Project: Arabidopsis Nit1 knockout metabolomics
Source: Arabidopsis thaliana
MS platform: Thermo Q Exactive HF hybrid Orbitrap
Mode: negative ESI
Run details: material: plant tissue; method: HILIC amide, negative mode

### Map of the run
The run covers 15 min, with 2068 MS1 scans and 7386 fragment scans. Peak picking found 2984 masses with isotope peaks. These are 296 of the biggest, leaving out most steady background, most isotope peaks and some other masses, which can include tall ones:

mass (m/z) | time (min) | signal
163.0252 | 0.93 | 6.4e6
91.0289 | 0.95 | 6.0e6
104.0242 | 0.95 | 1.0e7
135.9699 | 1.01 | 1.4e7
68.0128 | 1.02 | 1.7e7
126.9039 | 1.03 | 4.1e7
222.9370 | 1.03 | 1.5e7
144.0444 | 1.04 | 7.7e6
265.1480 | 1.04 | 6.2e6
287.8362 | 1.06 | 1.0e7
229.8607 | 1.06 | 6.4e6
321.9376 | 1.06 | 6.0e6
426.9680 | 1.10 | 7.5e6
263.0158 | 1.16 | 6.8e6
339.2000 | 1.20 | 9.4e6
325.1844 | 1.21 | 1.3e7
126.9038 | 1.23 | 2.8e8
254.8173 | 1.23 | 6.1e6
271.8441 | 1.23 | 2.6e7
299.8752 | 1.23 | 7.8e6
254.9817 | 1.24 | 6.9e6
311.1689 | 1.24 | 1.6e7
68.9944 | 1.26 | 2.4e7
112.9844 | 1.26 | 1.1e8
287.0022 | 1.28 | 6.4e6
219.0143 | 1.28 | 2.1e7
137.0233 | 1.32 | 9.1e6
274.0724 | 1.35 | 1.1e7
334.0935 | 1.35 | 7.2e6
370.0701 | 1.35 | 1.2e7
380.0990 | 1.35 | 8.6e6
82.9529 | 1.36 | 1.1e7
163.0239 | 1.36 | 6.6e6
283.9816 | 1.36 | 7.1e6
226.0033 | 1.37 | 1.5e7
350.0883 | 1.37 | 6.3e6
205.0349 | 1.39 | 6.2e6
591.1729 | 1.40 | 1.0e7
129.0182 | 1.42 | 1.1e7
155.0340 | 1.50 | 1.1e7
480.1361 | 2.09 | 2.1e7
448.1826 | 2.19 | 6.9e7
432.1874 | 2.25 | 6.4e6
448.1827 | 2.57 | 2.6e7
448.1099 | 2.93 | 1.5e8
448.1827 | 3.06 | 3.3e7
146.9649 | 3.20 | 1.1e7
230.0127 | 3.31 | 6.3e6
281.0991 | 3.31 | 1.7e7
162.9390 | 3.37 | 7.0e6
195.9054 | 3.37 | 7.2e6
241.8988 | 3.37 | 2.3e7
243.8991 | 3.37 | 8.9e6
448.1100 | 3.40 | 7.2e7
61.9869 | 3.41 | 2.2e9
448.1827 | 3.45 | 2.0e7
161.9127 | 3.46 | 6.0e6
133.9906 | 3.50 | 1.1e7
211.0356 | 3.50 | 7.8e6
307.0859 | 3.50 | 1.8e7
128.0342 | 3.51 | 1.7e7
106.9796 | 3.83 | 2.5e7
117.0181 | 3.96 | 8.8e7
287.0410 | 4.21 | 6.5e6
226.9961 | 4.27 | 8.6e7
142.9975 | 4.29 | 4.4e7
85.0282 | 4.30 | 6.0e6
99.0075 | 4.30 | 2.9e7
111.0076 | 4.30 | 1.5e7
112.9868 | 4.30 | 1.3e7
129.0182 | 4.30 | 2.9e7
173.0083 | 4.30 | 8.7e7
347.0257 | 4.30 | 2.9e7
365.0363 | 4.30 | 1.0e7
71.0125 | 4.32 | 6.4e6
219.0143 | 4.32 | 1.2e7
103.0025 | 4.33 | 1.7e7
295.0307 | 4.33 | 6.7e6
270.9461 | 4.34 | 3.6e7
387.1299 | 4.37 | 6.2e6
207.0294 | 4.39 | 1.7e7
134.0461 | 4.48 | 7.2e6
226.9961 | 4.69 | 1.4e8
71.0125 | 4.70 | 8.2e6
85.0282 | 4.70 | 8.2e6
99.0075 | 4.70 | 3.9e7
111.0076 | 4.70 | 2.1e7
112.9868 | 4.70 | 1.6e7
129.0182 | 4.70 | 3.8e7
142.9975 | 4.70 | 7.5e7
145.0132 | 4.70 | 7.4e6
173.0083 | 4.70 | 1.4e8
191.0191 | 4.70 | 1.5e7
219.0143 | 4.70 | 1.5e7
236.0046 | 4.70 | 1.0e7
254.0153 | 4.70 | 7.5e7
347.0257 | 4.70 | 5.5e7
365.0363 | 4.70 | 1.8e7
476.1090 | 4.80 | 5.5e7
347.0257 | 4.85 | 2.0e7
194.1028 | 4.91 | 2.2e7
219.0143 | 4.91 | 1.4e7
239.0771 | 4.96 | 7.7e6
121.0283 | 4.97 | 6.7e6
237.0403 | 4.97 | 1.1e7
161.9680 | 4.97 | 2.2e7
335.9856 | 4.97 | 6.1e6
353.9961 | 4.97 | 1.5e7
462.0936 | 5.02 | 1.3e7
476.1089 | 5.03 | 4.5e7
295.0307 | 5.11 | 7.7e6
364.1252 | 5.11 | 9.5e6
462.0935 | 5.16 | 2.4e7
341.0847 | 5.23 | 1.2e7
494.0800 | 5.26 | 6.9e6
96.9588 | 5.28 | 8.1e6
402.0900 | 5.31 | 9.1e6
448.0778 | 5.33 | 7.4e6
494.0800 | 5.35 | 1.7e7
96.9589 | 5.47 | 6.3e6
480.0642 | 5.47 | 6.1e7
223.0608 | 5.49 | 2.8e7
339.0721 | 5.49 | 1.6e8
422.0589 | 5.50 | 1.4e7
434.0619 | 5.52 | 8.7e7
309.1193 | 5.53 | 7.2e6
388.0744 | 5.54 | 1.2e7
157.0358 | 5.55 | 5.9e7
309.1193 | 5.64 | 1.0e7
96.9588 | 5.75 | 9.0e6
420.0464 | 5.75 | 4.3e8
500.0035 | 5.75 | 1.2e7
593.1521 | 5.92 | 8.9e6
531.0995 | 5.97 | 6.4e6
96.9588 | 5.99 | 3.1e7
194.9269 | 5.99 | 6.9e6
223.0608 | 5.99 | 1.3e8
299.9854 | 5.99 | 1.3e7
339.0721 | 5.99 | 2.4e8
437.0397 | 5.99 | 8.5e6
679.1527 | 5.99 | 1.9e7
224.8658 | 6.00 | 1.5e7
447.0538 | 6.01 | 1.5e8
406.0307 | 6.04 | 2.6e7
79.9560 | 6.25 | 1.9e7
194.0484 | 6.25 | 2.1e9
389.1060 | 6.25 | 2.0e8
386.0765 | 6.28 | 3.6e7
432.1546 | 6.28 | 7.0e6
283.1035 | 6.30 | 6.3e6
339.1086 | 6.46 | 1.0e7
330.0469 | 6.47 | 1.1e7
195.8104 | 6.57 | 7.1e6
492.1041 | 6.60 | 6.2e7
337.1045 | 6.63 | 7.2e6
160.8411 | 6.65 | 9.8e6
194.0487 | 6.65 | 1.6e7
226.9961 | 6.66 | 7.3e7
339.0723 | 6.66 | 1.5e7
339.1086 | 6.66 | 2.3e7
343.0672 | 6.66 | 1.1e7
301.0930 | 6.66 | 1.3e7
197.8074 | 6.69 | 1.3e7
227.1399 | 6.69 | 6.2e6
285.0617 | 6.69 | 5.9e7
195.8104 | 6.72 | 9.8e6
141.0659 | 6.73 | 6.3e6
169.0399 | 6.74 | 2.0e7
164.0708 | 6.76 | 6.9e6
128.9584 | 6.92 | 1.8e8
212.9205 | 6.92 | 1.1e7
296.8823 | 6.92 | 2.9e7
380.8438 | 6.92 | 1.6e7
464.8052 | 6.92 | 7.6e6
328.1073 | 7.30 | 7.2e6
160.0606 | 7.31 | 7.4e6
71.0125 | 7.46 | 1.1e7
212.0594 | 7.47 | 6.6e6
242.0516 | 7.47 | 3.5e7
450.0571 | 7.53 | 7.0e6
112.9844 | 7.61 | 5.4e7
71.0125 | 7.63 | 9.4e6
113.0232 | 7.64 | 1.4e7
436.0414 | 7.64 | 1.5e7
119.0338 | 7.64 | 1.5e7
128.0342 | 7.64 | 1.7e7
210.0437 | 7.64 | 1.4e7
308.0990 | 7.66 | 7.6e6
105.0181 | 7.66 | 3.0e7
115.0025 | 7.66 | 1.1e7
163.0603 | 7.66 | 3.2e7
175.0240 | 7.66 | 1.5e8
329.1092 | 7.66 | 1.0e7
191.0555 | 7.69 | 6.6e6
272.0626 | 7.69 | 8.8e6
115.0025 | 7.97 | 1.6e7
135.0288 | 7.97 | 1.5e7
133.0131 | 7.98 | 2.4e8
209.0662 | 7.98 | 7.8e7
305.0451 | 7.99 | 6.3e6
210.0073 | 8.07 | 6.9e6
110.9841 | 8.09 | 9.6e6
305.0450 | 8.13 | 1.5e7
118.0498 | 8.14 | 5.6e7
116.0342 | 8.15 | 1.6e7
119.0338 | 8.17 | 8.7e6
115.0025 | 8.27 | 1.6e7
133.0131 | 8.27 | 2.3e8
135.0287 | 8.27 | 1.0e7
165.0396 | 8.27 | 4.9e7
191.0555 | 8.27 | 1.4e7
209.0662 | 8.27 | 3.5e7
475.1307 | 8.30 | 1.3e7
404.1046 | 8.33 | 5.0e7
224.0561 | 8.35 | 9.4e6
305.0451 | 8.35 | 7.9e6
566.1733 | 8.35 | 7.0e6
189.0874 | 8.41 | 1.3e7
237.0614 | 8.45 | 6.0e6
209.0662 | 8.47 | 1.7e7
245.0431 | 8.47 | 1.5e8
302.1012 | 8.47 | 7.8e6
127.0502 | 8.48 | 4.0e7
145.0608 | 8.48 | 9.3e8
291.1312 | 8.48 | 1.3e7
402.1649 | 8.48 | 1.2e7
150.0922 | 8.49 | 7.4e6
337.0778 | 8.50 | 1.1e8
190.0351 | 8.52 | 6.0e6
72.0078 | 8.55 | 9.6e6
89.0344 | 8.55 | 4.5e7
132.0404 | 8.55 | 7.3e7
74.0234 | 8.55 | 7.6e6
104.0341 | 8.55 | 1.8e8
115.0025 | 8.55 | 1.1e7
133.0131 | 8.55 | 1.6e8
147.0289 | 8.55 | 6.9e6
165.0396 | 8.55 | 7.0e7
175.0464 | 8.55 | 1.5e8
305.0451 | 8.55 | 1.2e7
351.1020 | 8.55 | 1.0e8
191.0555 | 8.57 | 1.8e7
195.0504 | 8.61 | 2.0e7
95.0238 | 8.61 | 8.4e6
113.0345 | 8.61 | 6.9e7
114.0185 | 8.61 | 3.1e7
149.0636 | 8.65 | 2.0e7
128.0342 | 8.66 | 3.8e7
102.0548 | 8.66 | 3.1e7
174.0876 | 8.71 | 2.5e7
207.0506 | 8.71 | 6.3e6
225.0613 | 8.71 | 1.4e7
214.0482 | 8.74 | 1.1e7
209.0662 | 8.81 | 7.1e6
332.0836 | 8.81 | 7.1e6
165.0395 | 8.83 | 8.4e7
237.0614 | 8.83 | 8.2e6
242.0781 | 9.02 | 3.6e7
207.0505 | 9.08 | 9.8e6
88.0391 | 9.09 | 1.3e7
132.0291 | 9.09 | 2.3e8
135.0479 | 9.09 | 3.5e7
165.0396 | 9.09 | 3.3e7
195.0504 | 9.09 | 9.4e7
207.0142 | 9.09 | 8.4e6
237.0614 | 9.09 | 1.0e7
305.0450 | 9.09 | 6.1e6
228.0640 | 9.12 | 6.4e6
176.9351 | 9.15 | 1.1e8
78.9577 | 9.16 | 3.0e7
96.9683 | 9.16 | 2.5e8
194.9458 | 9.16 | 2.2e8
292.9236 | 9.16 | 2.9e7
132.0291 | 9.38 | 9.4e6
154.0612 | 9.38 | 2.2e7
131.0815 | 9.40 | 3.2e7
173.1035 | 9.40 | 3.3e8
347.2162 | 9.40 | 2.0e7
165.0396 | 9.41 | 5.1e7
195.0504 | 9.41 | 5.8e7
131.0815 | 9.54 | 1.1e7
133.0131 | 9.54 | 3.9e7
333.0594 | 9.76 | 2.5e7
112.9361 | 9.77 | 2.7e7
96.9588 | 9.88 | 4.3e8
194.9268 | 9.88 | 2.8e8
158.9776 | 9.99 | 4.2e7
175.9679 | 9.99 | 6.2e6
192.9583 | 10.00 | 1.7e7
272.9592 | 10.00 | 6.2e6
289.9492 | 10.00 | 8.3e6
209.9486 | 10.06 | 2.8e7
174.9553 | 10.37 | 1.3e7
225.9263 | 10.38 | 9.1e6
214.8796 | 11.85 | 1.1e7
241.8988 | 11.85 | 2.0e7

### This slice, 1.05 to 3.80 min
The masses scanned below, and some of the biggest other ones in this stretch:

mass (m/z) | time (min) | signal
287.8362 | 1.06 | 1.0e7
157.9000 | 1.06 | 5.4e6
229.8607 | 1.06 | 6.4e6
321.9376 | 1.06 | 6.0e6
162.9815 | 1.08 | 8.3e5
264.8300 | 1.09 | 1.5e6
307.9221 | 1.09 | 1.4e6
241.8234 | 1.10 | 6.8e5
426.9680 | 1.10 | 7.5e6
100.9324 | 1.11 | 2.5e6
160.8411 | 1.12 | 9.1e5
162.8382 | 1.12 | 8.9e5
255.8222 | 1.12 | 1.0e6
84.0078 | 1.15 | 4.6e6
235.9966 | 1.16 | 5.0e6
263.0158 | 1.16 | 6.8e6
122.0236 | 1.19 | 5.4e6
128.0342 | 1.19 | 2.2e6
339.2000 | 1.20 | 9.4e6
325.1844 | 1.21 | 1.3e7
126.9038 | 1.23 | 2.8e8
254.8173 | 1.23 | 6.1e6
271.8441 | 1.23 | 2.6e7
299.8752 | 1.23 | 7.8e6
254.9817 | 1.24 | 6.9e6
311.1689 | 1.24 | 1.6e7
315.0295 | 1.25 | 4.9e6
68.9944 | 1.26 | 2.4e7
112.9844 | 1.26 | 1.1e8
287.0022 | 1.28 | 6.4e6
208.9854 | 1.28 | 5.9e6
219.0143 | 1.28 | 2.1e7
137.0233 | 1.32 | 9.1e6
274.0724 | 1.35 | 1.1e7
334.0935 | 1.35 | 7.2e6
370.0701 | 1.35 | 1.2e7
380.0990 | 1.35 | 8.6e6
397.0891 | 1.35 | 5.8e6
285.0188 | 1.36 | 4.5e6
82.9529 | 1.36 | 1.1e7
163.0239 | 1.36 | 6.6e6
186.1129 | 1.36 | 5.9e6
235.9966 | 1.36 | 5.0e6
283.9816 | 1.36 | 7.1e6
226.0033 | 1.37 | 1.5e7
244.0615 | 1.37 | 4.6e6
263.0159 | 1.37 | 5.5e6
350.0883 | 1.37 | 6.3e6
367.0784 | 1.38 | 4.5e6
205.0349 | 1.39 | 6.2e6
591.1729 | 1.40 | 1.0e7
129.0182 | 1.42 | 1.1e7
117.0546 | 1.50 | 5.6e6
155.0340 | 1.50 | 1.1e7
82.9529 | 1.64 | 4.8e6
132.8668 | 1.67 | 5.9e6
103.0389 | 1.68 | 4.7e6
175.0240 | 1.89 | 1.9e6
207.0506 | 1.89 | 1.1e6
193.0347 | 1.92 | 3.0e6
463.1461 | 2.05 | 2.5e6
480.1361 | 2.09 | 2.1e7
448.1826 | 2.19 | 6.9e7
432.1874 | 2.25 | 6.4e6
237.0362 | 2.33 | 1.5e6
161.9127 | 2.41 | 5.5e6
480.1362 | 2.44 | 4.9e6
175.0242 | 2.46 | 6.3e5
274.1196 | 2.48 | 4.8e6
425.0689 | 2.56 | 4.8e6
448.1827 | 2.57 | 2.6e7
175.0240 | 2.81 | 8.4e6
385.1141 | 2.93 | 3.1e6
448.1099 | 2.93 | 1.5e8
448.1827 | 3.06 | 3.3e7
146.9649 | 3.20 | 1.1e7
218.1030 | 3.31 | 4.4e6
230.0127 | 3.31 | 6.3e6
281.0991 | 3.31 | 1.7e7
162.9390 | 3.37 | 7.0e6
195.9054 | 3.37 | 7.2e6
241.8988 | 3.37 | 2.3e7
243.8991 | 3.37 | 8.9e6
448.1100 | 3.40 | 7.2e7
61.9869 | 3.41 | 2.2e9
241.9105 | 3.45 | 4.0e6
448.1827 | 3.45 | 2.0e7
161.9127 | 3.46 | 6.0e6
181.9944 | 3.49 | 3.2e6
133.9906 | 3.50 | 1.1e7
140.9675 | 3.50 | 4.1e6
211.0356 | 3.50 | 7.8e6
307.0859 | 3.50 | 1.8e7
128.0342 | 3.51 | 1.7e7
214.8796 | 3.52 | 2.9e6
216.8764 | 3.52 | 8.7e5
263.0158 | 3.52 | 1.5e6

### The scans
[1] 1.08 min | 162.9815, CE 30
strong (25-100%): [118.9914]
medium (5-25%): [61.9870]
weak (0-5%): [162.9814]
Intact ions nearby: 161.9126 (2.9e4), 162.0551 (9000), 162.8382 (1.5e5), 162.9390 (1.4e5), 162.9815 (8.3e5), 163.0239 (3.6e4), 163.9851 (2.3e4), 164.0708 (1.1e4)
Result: Best ion formula, uncertain: C3F5O2-.
Annotated peaks:
  162.9814 = C3F5O2- (precursor)
  118.9914 = C2F5- (CO2 lost)

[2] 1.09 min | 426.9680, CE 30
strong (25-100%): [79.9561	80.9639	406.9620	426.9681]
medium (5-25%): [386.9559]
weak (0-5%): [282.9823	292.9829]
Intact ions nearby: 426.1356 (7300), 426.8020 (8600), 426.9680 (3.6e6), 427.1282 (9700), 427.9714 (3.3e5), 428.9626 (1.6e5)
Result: Reads as inorganic or metal-containing ion.

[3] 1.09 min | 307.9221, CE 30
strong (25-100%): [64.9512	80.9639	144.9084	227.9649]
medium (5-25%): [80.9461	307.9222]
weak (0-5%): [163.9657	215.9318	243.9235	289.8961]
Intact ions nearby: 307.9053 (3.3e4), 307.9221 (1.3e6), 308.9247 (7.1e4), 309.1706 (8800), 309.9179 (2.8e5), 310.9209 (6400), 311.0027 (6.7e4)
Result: Reads as inorganic or metal-containing ion.

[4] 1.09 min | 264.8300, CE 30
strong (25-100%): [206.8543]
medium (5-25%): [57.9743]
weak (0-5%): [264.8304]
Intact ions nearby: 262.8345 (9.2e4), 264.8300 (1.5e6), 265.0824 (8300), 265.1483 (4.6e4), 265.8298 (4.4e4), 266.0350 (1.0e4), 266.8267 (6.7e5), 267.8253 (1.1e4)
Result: Reads as inorganic or metal-containing ion. This scan alone may not settle the call.

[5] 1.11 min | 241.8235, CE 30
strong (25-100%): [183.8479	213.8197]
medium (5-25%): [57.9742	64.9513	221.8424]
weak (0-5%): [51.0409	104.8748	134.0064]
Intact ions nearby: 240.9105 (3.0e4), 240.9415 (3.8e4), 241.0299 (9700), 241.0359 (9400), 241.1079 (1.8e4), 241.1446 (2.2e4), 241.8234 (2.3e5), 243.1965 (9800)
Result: Reads as inorganic or metal-containing ion.

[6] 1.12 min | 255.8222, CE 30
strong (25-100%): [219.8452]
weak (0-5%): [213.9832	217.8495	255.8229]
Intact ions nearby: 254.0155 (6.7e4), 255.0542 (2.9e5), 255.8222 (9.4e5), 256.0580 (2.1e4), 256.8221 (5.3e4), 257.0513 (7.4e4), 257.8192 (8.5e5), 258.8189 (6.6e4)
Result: Reads as inorganic or metal-containing ion. This scan alone may not settle the call.

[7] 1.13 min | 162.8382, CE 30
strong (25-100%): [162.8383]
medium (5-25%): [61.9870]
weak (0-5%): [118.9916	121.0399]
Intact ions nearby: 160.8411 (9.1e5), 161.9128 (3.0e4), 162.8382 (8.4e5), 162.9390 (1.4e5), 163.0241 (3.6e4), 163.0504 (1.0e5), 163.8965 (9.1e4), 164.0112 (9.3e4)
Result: Reads as inorganic or metal-containing ion. This scan alone may not settle the call.

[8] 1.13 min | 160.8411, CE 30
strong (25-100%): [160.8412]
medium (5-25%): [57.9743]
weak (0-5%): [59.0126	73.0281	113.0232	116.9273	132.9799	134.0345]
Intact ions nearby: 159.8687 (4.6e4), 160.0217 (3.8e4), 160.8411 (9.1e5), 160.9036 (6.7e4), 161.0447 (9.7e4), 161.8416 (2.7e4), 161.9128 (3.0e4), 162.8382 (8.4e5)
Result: Reads as inorganic or metal-containing ion. This scan alone may not settle the call.

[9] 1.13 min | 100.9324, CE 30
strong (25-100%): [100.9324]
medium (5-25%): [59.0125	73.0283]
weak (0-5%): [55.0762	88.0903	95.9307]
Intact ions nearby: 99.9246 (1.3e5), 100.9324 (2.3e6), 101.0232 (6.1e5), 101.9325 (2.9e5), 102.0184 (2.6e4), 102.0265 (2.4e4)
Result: No formula scored well. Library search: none.

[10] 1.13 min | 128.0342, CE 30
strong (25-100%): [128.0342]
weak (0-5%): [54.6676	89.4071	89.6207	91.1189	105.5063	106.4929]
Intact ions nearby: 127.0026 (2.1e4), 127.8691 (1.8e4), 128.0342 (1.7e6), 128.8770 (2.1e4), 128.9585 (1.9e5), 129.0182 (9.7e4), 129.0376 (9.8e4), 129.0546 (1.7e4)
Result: Composition C5H6NO3-; not identified further. This scan alone may not settle the call.

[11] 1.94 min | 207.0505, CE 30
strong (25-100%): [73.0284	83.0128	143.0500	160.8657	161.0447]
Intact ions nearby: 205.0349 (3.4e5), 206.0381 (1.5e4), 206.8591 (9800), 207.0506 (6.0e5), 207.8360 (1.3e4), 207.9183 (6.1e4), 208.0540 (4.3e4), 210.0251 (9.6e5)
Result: Composition C7H11O7-; not identified further.
Annotated peaks:
  161.0447 = C6H9O5- (CH2O2 lost)
  83.0128 = C4H3O2-
  73.0284 = C3H5O2-

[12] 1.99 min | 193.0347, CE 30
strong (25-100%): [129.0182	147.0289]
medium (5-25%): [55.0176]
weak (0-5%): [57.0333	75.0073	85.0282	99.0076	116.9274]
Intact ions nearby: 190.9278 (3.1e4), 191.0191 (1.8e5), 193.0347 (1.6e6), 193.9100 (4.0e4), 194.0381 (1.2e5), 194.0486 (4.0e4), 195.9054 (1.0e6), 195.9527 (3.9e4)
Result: Composition C6H9O7-; not identified further.
Annotated peaks:
  147.0289 = C5H7O5- (CH2O2 lost)
  129.0182 = C5H5O4- (CH2O2 + H2O lost)
  85.0282 = C4H5O2-
  57.0333 = C3H5O-
  55.0176 = C3H3O-

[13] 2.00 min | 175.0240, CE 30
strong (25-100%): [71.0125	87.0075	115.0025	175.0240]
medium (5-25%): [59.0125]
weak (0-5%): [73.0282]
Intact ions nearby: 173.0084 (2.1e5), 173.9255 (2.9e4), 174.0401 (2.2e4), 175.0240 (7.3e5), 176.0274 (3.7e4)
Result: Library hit: Ascorbic acid; C6H8O6; [M-H]-; O=C1OC(C(O)CO)C(O)=C1O. Alternative with the same formula: OCC(O)c1oc(O)c(O)c1O. Compound class: Dihydrofurans.
Annotated peaks:
  175.0240 = C6H7O6- (precursor)
  115.0025 = C4H3O4- (C2H4O2 lost)
  87.0075 = C3H3O3- (C3H4O3 lost)
  73.0282 = C3H5O2-
  71.0125 = C3H3O2-
  59.0125 = C2H3O2-

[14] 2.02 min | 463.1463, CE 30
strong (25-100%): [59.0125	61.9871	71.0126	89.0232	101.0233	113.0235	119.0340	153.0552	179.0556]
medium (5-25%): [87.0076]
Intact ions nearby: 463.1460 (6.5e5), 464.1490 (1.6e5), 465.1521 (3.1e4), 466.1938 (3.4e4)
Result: Composition C19H27O13-; not identified further.
Annotated peaks:
  179.0556 = C6H11O6-
  153.0552 = C8H9O3-
  119.0340 = C4H7O4-
  113.0235 = C5H5O3-
  101.0233 = C4H5O3-
  89.0232 = C3H5O3-
  87.0076 = C3H3O3-
  71.0126 = C3H3O2-
  59.0125 = C2H3O2-

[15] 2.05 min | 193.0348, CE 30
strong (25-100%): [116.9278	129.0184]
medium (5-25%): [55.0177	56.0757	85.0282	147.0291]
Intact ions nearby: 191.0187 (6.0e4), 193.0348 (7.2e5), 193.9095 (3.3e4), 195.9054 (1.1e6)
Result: Composition C6H9O7-; not identified further.
Annotated peaks:
  147.0291 = C5H7O5- (CH2O2 lost)
  129.0184 = C5H5O4- (CH2O2 + H2O lost)
  85.0282 = C4H5O2-
  55.0177 = C3H3O-

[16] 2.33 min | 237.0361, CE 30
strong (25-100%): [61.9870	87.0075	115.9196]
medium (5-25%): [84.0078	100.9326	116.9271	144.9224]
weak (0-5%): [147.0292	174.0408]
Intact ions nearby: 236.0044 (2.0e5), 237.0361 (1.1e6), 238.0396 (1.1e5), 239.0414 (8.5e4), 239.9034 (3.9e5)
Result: Composition C6H9N2O8-; not identified further. Class: Organooxygen compounds.
Annotated peaks:
  87.0075 = C3H3O3-
  84.0078 = C3H2NO2-

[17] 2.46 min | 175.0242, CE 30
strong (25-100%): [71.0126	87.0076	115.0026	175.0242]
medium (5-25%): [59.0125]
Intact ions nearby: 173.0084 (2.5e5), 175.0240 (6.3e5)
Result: Level 2: Ascorbic acid | C6H8O6 | [M-H]- | O=C1OC(C(O)CO)C(O)=C1O Could also be OCC(O)c1oc(O)c(O)c1O. Class: Organoheterocyclic compounds / Dihydrofurans.
Annotated peaks:
  175.0242 = C6H7O6- (precursor)
  115.0026 = C4H3O4- (C2H4O2 lost)
  87.0076 = C3H3O3- (C3H4O3 lost)
  71.0126 = C3H3O2-
  59.0125 = C2H3O2-

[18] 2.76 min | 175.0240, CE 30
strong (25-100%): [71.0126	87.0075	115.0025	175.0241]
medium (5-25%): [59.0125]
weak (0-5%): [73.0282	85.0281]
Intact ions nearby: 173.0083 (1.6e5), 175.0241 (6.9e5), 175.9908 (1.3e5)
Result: Neutral formula C6H8O6 ([M-H]-); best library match Ascorbic acid, SMILES O=C1OC(C(O)CO)C(O)=C1O. Alternative with the same formula: OCC(O)c1oc(O)c(O)c1O.
Annotated peaks:
  175.0241 = C6H7O6- (precursor)
  115.0025 = C4H3O4- (C2H4O2 lost)
  87.0075 = C3H3O3- (C3H4O3 lost)
  85.0281 = C4H5O2- (C2H2O4 lost)
  73.0282 = C3H5O2-
  71.0126 = C3H3O2-
  59.0125 = C2H3O2-

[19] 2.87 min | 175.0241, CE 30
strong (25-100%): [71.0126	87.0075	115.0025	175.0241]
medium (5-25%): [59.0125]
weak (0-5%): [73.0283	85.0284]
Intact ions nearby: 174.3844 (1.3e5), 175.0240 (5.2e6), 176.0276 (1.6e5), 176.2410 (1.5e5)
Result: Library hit: Ascorbic acid; C6H8O6; [M-H]-; OCC(O)C1OC(=O)C(O)=C1O. Could also be OCC(O)c1oc(O)c(O)c1O. Compound class: Organoheterocyclic compounds > Dihydrofurans.
Annotated peaks:
  175.0241 = C6H7O6- (precursor)
  115.0025 = C4H3O4- (C2H4O2 lost)
  87.0075 = C3H3O3- (C3H4O3 lost)
  85.0284 = C4H5O2- (C2H2O4 lost)
  73.0283 = C3H5O2-
  71.0126 = C3H3O2-
  59.0125 = C2H3O2-

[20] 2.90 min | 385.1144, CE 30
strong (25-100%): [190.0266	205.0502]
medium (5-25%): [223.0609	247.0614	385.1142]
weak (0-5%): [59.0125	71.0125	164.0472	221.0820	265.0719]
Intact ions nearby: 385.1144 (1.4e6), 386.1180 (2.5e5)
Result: Ion C17H21O10-, likely [M-H]- of C17H22O10; structure open.
Annotated peaks:
  385.1142 = C17H21O10- (precursor)
  205.0502 = C11H9O4-
  190.0266 = C10H6O4-•
  59.0125 = C2H3O2-
Chance of each structure for C17H22O10 [M-H]-:
  Sinapoylhexoside, COc1cc(C=CC(=O)OC2OC(CO)C(O)C(O)C2O)cc(OC)c1O 0.22
  COc1cc(C=CC(=O)OC2C(O)OC(CO)C(O)C2O)cc(OC)c1O (in silico) 0.12
  COc1cc(C=CC(=O)OC2C(O)C(O)OC(CO)C2O)cc(OC)c1O 0.04
  COc1cc(C=CC(=O)OCC2OC(O)C(O)C(O)C2O)cc(OC)c1O 0.03
  other 0.59

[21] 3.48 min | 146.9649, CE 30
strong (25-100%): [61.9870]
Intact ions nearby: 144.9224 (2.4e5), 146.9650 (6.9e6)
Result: Reads as inorganic or metal-containing ion. This scan alone may not settle the call.

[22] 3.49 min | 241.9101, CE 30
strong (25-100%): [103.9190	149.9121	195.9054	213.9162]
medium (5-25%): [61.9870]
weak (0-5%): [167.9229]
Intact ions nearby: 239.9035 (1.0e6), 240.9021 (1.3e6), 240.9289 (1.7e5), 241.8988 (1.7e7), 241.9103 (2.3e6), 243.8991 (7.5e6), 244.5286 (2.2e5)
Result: Reads as inorganic or metal-containing ion. The spectrum may be mixed.

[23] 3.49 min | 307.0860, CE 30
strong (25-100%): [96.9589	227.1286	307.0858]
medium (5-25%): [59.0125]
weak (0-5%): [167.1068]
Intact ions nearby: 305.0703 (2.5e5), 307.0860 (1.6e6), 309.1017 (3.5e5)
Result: Precursor loses SO3 to 227.1286. By mass alone: 59.0125 C2H3O2-. No formula scored well. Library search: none.

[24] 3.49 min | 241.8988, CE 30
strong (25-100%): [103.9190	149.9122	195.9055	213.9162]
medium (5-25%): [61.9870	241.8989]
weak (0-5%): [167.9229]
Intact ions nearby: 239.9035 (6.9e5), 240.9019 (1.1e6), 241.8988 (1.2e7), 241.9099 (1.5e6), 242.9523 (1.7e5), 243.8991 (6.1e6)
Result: Reads as inorganic or metal-containing ion.

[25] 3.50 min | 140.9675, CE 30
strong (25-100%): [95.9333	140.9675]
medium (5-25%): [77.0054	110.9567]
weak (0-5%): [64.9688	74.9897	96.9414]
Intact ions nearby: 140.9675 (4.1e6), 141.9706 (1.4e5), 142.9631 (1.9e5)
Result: Reads as inorganic or metal-containing ion.

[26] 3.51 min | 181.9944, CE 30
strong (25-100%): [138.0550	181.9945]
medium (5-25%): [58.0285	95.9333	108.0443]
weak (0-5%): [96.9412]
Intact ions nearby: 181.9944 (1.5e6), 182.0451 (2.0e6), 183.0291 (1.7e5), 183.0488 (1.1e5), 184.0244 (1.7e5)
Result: Best ion formula, uncertain: C4H8NO3S2-. Some main peaks are unassigned, so the spectrum may be mixed. The spectrum may be mixed.

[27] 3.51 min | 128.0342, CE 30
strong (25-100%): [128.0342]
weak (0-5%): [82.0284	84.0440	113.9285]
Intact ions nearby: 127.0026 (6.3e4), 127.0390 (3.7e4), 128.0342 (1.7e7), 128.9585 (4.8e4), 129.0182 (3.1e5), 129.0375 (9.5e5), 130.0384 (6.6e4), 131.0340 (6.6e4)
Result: Composition C5H6NO3-; not identified further. This scan alone may not settle the call.
Annotated peaks:
  128.0342 = C5H6NO3- (precursor)
  84.0440 = C4H6NO- (CO2 lost)
  82.0284 = C4H4NO- (CH2O2 lost)

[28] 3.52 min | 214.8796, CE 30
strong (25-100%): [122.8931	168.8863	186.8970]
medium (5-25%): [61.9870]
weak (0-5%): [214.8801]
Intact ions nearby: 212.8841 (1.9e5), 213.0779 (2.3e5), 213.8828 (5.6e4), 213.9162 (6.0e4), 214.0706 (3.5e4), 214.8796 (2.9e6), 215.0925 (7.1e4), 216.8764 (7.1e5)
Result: Reads as inorganic or metal-containing ion.

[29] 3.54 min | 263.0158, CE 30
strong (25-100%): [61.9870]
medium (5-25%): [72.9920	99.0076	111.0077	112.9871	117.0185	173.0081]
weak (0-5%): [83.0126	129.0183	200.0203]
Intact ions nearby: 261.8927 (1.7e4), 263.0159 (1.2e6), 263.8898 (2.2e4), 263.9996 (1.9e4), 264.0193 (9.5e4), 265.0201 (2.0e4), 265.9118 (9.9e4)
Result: Best ion formula, uncertain: C7H7N2O9-.
Annotated peaks:
  173.0081 = C6H5O6- (CH2N2O3 lost)
  117.0185 = C4H5O4-
  112.9871 = C4HO4-
  111.0077 = C5H3O3-
  99.0076 = C4H3O3-
  72.9920 = C2HO3-

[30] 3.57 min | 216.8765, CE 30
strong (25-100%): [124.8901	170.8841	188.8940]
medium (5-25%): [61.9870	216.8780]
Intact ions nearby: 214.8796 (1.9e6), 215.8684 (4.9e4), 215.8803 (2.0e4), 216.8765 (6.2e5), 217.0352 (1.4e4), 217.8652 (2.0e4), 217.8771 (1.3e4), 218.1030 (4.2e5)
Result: Reads as inorganic or metal-containing ion.

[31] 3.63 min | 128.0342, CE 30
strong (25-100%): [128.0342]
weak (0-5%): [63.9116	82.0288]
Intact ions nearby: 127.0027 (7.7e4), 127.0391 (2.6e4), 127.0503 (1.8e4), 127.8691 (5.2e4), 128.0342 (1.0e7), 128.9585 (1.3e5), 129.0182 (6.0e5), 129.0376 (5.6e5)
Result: Composition C5H6NO3-; not identified further. This scan alone may not settle the call.
Annotated peaks:
  128.0342 = C5H6NO3- (precursor)
  82.0288 = C4H4NO- (CH2O2 lost)

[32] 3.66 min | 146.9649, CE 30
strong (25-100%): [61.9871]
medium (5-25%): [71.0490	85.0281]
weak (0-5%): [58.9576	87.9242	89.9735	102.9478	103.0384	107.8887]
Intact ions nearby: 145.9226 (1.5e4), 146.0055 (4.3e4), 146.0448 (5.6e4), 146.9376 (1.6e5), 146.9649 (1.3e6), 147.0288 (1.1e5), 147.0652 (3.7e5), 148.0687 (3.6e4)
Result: Reads as inorganic or metal-containing ion. This scan alone may not settle the call.

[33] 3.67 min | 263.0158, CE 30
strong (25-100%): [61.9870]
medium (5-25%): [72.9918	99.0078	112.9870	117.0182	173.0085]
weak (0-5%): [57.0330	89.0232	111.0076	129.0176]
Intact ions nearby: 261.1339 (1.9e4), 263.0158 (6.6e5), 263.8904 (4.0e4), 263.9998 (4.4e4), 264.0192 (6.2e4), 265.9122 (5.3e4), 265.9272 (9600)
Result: Best ion formula, uncertain: C7H7N2O9-.
Annotated peaks:
  173.0085 = C6H5O6- (CH2N2O3 lost)
  117.0182 = C4H5O4-
  112.9870 = C4HO4-
  111.0076 = C5H3O3-
  99.0078 = C4H3O3-
  72.9918 = C2HO3-

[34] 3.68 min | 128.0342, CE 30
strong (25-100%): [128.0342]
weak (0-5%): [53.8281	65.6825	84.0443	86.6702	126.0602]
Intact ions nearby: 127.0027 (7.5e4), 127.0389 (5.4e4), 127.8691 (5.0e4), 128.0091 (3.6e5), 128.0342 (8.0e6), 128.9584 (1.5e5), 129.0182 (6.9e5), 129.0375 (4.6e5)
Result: Best ion formula, uncertain: C5H6NO3-. This scan alone may not settle the call.

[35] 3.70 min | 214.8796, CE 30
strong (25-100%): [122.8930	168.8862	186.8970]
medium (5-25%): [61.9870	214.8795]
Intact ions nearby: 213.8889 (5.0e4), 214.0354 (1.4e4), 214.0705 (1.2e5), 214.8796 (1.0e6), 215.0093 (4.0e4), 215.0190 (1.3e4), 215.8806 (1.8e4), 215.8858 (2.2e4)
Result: Reads as inorganic or metal-containing ion.

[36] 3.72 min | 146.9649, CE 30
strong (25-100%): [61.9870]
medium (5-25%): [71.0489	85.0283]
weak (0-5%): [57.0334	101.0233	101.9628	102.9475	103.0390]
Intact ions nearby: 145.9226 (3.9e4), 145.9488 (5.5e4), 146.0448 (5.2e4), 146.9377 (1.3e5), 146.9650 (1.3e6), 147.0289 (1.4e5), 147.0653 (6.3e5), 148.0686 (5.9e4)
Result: Reads as inorganic or metal-containing ion. This scan alone may not settle the call.

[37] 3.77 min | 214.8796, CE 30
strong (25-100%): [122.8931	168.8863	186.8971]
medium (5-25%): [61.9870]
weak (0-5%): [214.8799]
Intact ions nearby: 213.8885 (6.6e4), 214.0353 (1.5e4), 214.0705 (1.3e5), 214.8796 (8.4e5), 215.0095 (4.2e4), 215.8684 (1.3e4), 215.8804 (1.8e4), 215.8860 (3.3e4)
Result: Reads as inorganic or metal-containing ion.

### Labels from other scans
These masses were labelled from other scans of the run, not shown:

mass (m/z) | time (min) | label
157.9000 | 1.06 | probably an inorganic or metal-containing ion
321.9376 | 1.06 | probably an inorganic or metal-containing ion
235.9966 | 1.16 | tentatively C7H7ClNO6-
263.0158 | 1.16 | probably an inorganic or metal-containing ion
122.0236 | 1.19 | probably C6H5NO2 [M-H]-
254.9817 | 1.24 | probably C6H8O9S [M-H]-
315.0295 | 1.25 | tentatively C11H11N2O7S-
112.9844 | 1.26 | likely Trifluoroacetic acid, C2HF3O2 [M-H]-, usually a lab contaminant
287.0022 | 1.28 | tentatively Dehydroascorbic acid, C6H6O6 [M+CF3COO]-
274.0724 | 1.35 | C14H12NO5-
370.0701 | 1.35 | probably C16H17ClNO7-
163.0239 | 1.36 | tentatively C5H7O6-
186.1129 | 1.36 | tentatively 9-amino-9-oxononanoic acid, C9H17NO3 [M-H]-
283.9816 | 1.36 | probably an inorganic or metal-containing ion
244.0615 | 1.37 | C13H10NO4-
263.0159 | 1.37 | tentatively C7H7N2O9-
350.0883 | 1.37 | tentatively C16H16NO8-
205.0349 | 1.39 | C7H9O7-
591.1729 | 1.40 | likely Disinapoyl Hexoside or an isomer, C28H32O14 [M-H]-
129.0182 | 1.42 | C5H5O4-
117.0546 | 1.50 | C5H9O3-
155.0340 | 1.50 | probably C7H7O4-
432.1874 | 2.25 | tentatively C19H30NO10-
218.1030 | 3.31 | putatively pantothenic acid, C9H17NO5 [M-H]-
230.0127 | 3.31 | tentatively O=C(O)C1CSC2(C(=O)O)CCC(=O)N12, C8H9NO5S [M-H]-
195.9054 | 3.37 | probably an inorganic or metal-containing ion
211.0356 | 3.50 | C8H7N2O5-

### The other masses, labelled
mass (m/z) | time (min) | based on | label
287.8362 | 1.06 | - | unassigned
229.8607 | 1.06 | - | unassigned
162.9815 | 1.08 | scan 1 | tentatively C3F5O2-
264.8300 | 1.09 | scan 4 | probably an inorganic or metal-containing ion
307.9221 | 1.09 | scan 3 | probably an inorganic or metal-containing ion
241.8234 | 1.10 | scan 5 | probably an inorganic or metal-containing ion
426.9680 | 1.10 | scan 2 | probably an inorganic or metal-containing ion
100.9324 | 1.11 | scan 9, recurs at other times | unassigned (perhaps background, or a peak's tail)
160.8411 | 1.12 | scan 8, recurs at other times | probably an inorganic or metal-containing ion (perhaps background, or a peak's tail)
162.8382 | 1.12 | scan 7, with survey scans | probably an isotope peak of 160.8411
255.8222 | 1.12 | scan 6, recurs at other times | probably an inorganic or metal-containing ion (perhaps background, or a peak's tail)
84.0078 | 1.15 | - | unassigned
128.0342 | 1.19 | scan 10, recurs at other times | probably C5H6NO3- (perhaps background, or a peak's tail)
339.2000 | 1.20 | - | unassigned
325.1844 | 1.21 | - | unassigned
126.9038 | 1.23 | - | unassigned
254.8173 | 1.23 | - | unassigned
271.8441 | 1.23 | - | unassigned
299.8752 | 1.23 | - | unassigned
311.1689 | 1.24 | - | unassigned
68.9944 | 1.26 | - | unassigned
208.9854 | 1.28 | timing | probably [M+Cl]- of the molecule that gives 287.0022 (tentatively Dehydroascorbic acid)
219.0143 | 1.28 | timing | probably [M+HCOO]- of the molecule that gives 287.0022 (tentatively Dehydroascorbic acid)
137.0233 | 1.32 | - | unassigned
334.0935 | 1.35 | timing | probably [M-H]- of the molecule that gives 370.0701 (C16H17NO7)
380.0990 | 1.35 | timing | probably [M+HCOO]- of the molecule that gives 370.0701 (C16H17NO7)
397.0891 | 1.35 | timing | probably [M+NO3]- of the molecule that gives 370.0701 (C16H17NO7)
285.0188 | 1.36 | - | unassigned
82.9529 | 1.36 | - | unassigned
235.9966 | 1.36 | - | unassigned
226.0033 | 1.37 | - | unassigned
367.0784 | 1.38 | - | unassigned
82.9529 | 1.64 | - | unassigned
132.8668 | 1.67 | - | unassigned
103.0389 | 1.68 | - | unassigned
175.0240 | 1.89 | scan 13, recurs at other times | putatively Ascorbic acid or an isomer, C6H8O6 [M-H]- (perhaps background, or a peak's tail)
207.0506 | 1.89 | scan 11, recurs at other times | C7H11O7- (perhaps background, or a peak's tail)
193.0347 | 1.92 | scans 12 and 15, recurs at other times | C6H9O7- (perhaps background, or a peak's tail)
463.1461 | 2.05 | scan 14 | C19H27O13-
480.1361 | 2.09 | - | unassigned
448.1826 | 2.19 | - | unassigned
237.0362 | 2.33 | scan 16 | C6H9N2O8-
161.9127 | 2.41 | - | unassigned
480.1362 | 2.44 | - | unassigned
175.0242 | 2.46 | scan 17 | putatively Ascorbic acid or an isomer, C6H8O6 [M-H]-
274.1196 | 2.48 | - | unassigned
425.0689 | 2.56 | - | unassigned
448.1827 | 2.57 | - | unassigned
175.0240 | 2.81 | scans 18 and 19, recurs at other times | putatively Ascorbic acid or an isomer, C6H8O6 [M-H]- (perhaps background, or a peak's tail)
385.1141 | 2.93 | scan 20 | probably C17H22O10 [M-H]-
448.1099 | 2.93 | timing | probably [M+NO3]- of the molecule that gives 385.1141 (C17H22O10)
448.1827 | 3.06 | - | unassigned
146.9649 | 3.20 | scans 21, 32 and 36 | probably an inorganic or metal-containing ion
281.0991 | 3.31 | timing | probably [M+NO3]- of the molecule that gives 218.1030 (putatively pantothenic acid)
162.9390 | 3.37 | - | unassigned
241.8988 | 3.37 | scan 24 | probably an inorganic or metal-containing ion
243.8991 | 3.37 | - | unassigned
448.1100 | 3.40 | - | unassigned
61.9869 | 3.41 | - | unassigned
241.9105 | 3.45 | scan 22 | probably an inorganic or metal-containing ion
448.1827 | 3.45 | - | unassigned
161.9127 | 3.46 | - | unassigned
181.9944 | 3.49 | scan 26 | tentatively C4H8NO3S2- (the spectrum may be mixed)
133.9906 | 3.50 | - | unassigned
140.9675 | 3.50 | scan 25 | probably an inorganic or metal-containing ion
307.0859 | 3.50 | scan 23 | unassigned
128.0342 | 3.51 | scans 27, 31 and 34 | probably C5H6NO3-
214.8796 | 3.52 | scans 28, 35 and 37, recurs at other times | probably an inorganic or metal-containing ion (perhaps background, or a peak's tail)
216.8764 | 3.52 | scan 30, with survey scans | probably an isotope peak of 214.8796
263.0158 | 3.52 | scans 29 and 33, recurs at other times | tentatively C7H7N2O9- (perhaps background, or a peak's tail)

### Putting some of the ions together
- At 1.28 min, 3 masses probably come from one molecule, tentatively Dehydroascorbic acid (C6H6O6): 287.0022 [M+CF3COO]-, 219.0143 [M+HCOO]- and 208.9854 [M+Cl]-.
- At 1.35 min, 4 masses probably come from one molecule, C16H17NO7: 370.0701 [M+Cl]-, 334.0935 [M-H]-, 380.0990 [M+HCOO]- and 397.0891 [M+NO3]-.
- At 2.93 min, 2 masses probably come from one molecule, C17H22O10: 385.1141 [M-H]- and 448.1099 [M+NO3]-.
- At 3.31 min, 2 masses probably come from one molecule, putatively pantothenic acid (C9H17NO5): 218.1030 [M-H]- and 281.0991 [M+NO3]-.